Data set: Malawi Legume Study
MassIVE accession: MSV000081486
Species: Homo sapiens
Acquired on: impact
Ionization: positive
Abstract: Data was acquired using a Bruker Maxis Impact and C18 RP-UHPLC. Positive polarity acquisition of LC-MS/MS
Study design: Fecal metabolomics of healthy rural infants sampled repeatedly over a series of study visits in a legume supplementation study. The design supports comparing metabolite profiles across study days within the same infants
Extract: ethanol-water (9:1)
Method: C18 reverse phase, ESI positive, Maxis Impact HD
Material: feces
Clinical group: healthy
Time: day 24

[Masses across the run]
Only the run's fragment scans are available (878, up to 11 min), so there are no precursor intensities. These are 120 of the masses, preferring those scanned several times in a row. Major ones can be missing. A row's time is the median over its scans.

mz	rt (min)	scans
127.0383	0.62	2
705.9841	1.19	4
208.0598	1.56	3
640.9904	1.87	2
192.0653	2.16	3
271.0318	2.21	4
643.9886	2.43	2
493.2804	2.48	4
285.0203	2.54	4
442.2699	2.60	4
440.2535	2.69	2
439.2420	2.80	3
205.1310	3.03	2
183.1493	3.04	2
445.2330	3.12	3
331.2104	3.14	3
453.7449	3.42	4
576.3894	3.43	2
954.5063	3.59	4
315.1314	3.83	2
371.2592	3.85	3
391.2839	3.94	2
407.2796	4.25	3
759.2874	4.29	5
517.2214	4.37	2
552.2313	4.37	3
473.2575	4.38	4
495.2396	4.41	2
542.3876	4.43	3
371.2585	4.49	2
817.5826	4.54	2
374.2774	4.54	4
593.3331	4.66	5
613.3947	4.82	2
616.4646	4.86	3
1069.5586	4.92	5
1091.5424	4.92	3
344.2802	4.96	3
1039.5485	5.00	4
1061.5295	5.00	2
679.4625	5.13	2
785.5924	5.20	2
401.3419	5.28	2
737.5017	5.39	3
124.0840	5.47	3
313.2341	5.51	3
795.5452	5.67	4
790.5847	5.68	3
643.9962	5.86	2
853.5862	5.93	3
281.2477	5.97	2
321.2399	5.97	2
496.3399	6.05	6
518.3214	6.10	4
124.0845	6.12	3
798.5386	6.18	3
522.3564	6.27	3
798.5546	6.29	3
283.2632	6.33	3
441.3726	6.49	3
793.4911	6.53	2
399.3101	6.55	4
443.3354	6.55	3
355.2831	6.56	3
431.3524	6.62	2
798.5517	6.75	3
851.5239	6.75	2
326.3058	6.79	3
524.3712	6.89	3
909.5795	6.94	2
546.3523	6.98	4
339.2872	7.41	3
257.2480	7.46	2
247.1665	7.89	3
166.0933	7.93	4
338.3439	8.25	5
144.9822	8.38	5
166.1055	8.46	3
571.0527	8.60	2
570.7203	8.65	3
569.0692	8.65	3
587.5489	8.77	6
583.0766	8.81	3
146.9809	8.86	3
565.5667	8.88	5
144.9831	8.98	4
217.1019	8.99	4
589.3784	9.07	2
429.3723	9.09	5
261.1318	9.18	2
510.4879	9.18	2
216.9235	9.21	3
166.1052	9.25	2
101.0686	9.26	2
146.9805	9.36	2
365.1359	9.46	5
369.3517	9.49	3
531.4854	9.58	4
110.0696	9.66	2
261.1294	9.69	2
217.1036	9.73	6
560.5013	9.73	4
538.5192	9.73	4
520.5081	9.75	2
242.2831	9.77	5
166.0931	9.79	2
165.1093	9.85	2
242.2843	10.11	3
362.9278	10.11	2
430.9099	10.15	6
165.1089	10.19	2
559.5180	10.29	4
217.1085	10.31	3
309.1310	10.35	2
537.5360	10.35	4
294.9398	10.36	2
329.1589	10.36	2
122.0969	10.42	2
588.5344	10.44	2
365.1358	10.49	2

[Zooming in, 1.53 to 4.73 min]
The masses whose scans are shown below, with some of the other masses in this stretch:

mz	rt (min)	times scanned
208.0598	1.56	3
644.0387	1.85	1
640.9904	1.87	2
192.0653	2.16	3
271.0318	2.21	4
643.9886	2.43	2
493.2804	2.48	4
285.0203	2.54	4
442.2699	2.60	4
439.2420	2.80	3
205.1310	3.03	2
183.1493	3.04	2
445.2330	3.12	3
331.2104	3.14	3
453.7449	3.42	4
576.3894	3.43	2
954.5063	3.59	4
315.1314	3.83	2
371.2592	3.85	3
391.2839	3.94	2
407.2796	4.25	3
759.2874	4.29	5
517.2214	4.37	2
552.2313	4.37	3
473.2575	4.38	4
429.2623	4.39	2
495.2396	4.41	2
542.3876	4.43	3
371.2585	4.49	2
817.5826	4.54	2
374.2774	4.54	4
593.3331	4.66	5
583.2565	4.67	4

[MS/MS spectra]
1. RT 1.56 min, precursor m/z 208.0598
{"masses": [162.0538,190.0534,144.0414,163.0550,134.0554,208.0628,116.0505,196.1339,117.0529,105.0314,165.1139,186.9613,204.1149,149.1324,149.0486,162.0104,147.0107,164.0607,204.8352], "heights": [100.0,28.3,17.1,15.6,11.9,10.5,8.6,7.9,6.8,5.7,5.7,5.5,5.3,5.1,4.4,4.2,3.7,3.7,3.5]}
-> Tentative composition C10H10NO4+. A better scan would help confirm this. Estimated probability 0.83.

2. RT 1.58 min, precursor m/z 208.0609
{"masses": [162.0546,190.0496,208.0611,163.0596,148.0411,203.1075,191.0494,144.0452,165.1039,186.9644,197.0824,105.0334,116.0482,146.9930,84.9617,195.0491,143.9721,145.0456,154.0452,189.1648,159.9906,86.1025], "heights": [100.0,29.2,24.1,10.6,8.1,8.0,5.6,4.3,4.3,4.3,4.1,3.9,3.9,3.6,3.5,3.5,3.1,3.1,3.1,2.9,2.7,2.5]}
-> C10H10NO4+; most likely C10H9NO4 as [M+H]+. No structure assigned. A better scan would help confirm this. Estimated probability 0.90.

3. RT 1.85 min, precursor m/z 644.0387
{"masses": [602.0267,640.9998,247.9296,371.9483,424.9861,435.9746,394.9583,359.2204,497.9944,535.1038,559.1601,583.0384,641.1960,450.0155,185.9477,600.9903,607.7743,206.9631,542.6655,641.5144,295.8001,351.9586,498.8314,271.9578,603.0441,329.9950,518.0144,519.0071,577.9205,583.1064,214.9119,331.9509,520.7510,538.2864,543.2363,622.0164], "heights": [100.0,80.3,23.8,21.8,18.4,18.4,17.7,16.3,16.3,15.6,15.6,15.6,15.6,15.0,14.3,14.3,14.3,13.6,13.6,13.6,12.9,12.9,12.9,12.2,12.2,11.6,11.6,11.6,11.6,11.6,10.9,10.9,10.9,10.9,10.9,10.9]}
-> Peaks explained: 602.0267 C30H21BrNO6S+, 424.9861 C21H14BrO3S+. Tentative composition C32H23BrNO7S+.

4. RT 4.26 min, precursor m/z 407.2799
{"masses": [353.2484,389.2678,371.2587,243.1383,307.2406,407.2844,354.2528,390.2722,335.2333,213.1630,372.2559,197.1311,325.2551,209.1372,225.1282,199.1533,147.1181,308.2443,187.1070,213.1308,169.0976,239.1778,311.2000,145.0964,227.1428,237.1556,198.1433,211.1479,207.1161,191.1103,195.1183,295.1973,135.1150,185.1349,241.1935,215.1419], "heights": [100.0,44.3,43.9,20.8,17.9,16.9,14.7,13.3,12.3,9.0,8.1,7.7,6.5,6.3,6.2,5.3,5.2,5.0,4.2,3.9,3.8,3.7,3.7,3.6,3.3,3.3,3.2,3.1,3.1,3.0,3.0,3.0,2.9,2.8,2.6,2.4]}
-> [M+H]+ of C24H38O5; best candidate, uncertain: 3-alpha-7-beta-12-keto, CC(CCC(=O)O)C1CCC2C3C(O)CC4CC(O)CCC4(C)C3CC(=O)C12C. Estimated probability 0.55. Likely class: Steroids and steroid derivatives.
Candidates for C24H38O5 [M+H]+, with the chance of each: 3-alpha-7-beta-12-keto, CC(CCC(=O)O)C1CCC2C3C(O)CC4CC(O)CCC4(C)C3CC(=O)C12C (0.55) | 3alpha,12beta-Dihydroxy-11-oxo-5beta-cholan-24-oic Acid, CC(CCC(=O)O)C1CCC2C3CCC4CC(O)CCC4(C)C3C(=O)C(O)C12C (0.05) | CC(CCC(=O)O)C1CC(=O)C2C3CCC4CC(O)CCC4(C)C3CC(O)C12C (0.04) | not listed (0.36)

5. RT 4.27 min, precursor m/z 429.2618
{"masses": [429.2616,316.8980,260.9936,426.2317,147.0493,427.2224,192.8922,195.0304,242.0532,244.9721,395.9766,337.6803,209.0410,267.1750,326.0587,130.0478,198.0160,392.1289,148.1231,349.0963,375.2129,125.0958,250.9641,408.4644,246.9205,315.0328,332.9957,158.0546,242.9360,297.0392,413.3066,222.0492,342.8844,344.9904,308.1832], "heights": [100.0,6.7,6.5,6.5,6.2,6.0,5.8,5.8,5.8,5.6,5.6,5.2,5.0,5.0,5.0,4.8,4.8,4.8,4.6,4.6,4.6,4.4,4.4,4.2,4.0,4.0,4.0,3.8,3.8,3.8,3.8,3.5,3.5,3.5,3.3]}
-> Tentative composition C24H38NaO5+. A better scan would help confirm this.

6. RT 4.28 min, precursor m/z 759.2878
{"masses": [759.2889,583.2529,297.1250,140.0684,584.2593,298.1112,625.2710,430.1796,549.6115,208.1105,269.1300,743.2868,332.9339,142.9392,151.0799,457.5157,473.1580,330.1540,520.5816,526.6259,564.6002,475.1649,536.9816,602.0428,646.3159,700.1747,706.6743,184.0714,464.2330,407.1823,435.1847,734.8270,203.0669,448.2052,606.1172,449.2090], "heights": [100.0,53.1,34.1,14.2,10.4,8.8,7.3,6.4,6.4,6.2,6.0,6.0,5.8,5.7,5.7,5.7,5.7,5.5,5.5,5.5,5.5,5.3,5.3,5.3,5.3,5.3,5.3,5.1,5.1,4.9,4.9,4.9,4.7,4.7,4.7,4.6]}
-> C39H43N4O12+; most likely C39H42N4O12 as [M+H]+. No structure assigned. Estimated probability 0.79. Likely class: Tetrapyrroles and derivatives. A better scan would help confirm this.

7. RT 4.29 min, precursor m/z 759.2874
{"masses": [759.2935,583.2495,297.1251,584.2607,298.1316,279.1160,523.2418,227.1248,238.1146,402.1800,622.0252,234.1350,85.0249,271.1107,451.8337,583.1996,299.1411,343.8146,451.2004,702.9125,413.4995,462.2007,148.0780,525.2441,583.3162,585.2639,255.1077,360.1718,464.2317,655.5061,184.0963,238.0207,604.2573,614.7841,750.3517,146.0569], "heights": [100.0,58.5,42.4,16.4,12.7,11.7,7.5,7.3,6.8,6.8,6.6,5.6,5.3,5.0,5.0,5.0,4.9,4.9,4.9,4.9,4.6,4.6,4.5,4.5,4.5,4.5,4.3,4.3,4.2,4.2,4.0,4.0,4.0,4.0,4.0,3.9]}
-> C39H43N4O12+; most likely C39H42N4O12 as [M+H]+. No structure assigned. Estimated probability 0.80. Likely class: Tetrapyrroles and derivatives. A better scan would help confirm this.

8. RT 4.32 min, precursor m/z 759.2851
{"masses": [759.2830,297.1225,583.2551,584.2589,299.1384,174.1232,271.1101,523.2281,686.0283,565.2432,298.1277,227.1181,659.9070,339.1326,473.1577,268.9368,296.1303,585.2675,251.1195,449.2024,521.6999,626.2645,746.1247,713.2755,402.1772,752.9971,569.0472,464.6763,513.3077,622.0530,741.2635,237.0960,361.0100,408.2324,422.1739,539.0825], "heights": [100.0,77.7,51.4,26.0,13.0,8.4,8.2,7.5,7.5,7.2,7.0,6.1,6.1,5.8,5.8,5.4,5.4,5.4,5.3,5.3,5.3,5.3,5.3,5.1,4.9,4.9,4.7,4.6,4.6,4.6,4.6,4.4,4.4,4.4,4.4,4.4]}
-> Tentative composition C39H43N4O12+. A better scan would help confirm this. Estimated probability 0.79.

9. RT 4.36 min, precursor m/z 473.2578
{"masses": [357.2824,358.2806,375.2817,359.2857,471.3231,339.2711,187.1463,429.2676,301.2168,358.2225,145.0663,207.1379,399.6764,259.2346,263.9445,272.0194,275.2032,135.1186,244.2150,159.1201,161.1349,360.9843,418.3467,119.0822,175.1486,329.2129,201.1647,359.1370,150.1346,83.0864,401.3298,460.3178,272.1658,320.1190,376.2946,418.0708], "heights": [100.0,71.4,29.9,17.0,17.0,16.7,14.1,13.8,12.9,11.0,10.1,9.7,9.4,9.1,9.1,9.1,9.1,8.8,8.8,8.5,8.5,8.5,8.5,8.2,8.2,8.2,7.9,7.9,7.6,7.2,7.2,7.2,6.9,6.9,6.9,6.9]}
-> Fragments: 357.2824 C21H41O2S+, 339.2711 C21H39OS+. C24H41O7S+; most likely C24H40O7S as [M+H]+. No structure assigned.

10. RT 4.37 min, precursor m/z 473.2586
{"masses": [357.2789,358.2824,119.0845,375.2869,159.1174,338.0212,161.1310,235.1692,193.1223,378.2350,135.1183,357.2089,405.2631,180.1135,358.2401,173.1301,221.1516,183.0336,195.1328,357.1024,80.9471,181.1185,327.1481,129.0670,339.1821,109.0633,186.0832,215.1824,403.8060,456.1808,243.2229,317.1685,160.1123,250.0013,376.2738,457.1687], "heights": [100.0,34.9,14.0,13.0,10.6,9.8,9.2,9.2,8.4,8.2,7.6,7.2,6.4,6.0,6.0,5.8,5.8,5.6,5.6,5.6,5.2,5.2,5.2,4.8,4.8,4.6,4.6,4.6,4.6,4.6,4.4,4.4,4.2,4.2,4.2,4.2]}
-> Ion formula C24H41O7S+; adduct and structure open. A better scan would help confirm this.

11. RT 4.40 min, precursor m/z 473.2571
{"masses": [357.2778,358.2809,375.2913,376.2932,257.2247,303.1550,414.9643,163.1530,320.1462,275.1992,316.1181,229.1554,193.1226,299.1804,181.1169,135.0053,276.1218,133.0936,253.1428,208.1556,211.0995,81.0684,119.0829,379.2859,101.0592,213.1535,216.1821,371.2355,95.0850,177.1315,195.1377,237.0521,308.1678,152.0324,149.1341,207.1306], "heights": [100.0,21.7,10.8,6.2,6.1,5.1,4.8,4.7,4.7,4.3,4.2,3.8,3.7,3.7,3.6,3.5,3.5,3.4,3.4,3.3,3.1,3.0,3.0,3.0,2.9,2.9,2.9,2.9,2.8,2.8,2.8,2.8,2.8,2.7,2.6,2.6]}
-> Fragment formulas: 375.2913 C24H39O3+, 275.1992 C18H27O2+, 257.2247 C19H29+. C24H41O7S+; most likely C24H40O7S as [M+H]+. No structure assigned. Much of the strong signal is not assigned to this ion.

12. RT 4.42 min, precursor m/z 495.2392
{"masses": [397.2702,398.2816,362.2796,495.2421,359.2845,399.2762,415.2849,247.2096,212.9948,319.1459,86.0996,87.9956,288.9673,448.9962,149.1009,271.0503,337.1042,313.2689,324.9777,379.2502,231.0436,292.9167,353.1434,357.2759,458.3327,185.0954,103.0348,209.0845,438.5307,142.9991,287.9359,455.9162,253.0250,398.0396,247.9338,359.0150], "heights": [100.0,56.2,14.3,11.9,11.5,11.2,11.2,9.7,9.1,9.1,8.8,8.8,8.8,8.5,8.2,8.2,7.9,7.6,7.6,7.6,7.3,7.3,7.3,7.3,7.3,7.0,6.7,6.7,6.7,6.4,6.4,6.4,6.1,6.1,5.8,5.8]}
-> Appears at about the same time as scan 9, and together they fit one molecule, C24H40O7S, as [M+H]+ there and [M+Na]+ here. So this ion is probably C24H40NaO7S+.
Candidates for C24H40O7S [M+Na]+, with the chance of each: CC(CCC(=O)O)C1CCC2C3CCC4CC(OS(=O)(=O)O)CCC4(C)C3CC(O)C12C (0.21) | deoxycholic acid 12-sulfate, CC(CCC(=O)O)C1CCC2C3CCC4CC(O)CCC4(C)C3CC(OS(=O)(=O)O)C12C (0.06) | Chenodeoxycholic acid sulfate, CC(CCC(=O)O)C1CCC2C3C(OS(=O)(=O)O)CC4CC(O)CCC4(C)C3CCC12C (0.06) | not listed (0.67)

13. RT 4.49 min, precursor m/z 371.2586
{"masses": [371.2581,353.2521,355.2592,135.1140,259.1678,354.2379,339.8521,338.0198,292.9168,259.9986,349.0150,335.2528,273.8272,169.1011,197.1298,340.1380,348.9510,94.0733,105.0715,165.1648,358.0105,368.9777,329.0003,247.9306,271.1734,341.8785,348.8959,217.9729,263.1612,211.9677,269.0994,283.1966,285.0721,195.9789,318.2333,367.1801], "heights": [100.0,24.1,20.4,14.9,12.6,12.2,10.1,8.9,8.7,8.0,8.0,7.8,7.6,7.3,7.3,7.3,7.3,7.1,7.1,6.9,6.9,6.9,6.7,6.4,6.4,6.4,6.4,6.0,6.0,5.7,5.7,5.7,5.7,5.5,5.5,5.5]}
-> Assigned ions: 259.1678 C17H23O2+, 169.1011 C13H13+, 165.1648 C12H21+. Tentative composition C24H35O3+.

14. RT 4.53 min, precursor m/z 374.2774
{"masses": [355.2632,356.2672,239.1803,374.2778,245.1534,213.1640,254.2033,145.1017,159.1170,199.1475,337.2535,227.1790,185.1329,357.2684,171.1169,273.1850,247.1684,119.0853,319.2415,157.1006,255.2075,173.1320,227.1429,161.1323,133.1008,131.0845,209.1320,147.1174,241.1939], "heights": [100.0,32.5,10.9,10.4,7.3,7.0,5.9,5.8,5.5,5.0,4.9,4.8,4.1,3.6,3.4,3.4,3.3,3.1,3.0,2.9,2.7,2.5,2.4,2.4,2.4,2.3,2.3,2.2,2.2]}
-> Low-mass fragments fit 159.1170 C12H15+, 145.1017 C11H13+.

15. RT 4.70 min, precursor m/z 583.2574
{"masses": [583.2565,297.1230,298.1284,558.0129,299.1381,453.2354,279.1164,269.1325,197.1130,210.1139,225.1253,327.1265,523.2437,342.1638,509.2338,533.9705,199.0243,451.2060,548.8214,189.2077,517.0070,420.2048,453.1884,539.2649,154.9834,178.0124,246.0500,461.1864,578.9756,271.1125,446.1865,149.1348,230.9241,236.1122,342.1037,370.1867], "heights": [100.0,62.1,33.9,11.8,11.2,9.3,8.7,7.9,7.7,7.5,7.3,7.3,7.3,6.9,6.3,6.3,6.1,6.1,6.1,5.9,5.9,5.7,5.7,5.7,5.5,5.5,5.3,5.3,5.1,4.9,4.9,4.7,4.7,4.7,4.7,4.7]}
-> Fragments: 299.1381 C17H19N2O3+, 298.1284 C14H20NO6+, 297.1230 C17H17N2O3+, 279.1164 C22H15+, 269.1325 C21H17+, 197.1130 C6H17N2O5+. C33H35N4O6+; most likely C33H34N4O6 as [M+H]+. No structure assigned. Estimated probability 0.71.

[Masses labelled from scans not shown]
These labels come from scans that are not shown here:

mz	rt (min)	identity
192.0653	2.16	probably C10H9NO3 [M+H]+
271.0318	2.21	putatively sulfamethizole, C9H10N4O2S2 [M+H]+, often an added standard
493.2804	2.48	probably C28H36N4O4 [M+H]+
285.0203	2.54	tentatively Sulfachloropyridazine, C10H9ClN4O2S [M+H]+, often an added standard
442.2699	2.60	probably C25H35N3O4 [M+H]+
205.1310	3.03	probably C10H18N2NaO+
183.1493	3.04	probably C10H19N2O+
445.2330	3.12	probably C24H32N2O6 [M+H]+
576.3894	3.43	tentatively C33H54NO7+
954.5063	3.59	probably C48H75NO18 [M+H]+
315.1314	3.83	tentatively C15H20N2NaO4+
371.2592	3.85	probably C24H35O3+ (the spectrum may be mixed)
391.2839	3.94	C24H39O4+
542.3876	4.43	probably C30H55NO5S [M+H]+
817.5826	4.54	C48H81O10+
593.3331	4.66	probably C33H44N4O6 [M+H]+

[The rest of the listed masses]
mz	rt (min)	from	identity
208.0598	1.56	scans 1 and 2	probably C10H9NO4 [M+H]+
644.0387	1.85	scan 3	tentatively C32H23BrNO7S+
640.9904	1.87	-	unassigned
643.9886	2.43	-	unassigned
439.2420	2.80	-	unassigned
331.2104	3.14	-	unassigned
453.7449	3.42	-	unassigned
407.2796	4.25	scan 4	tentatively 3-alpha-7-beta-12-keto, C24H38O5 [M+H]+
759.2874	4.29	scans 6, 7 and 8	probably C39H42N4O12 [M+H]+
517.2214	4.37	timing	probably [M+2Na-H]+ of the molecule that gives 473.2575 (C24H40O7S)
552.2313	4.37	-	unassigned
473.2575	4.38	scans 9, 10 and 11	probably C24H40O7S [M+H]+
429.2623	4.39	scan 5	tentatively C24H38NaO5+
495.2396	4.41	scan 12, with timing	probably [M+Na]+ of the molecule that gives 473.2575 (C24H40O7S)
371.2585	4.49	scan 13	tentatively C24H35O3+
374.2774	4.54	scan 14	unassigned
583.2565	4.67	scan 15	probably C33H34N4O6 [M+H]+

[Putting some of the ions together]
- At 4.38 min, 3 masses probably come from one molecule, C24H40O7S: 473.2575 [M+H]+, 495.2396 [M+Na]+ and 517.2214 [M+2Na-H]+.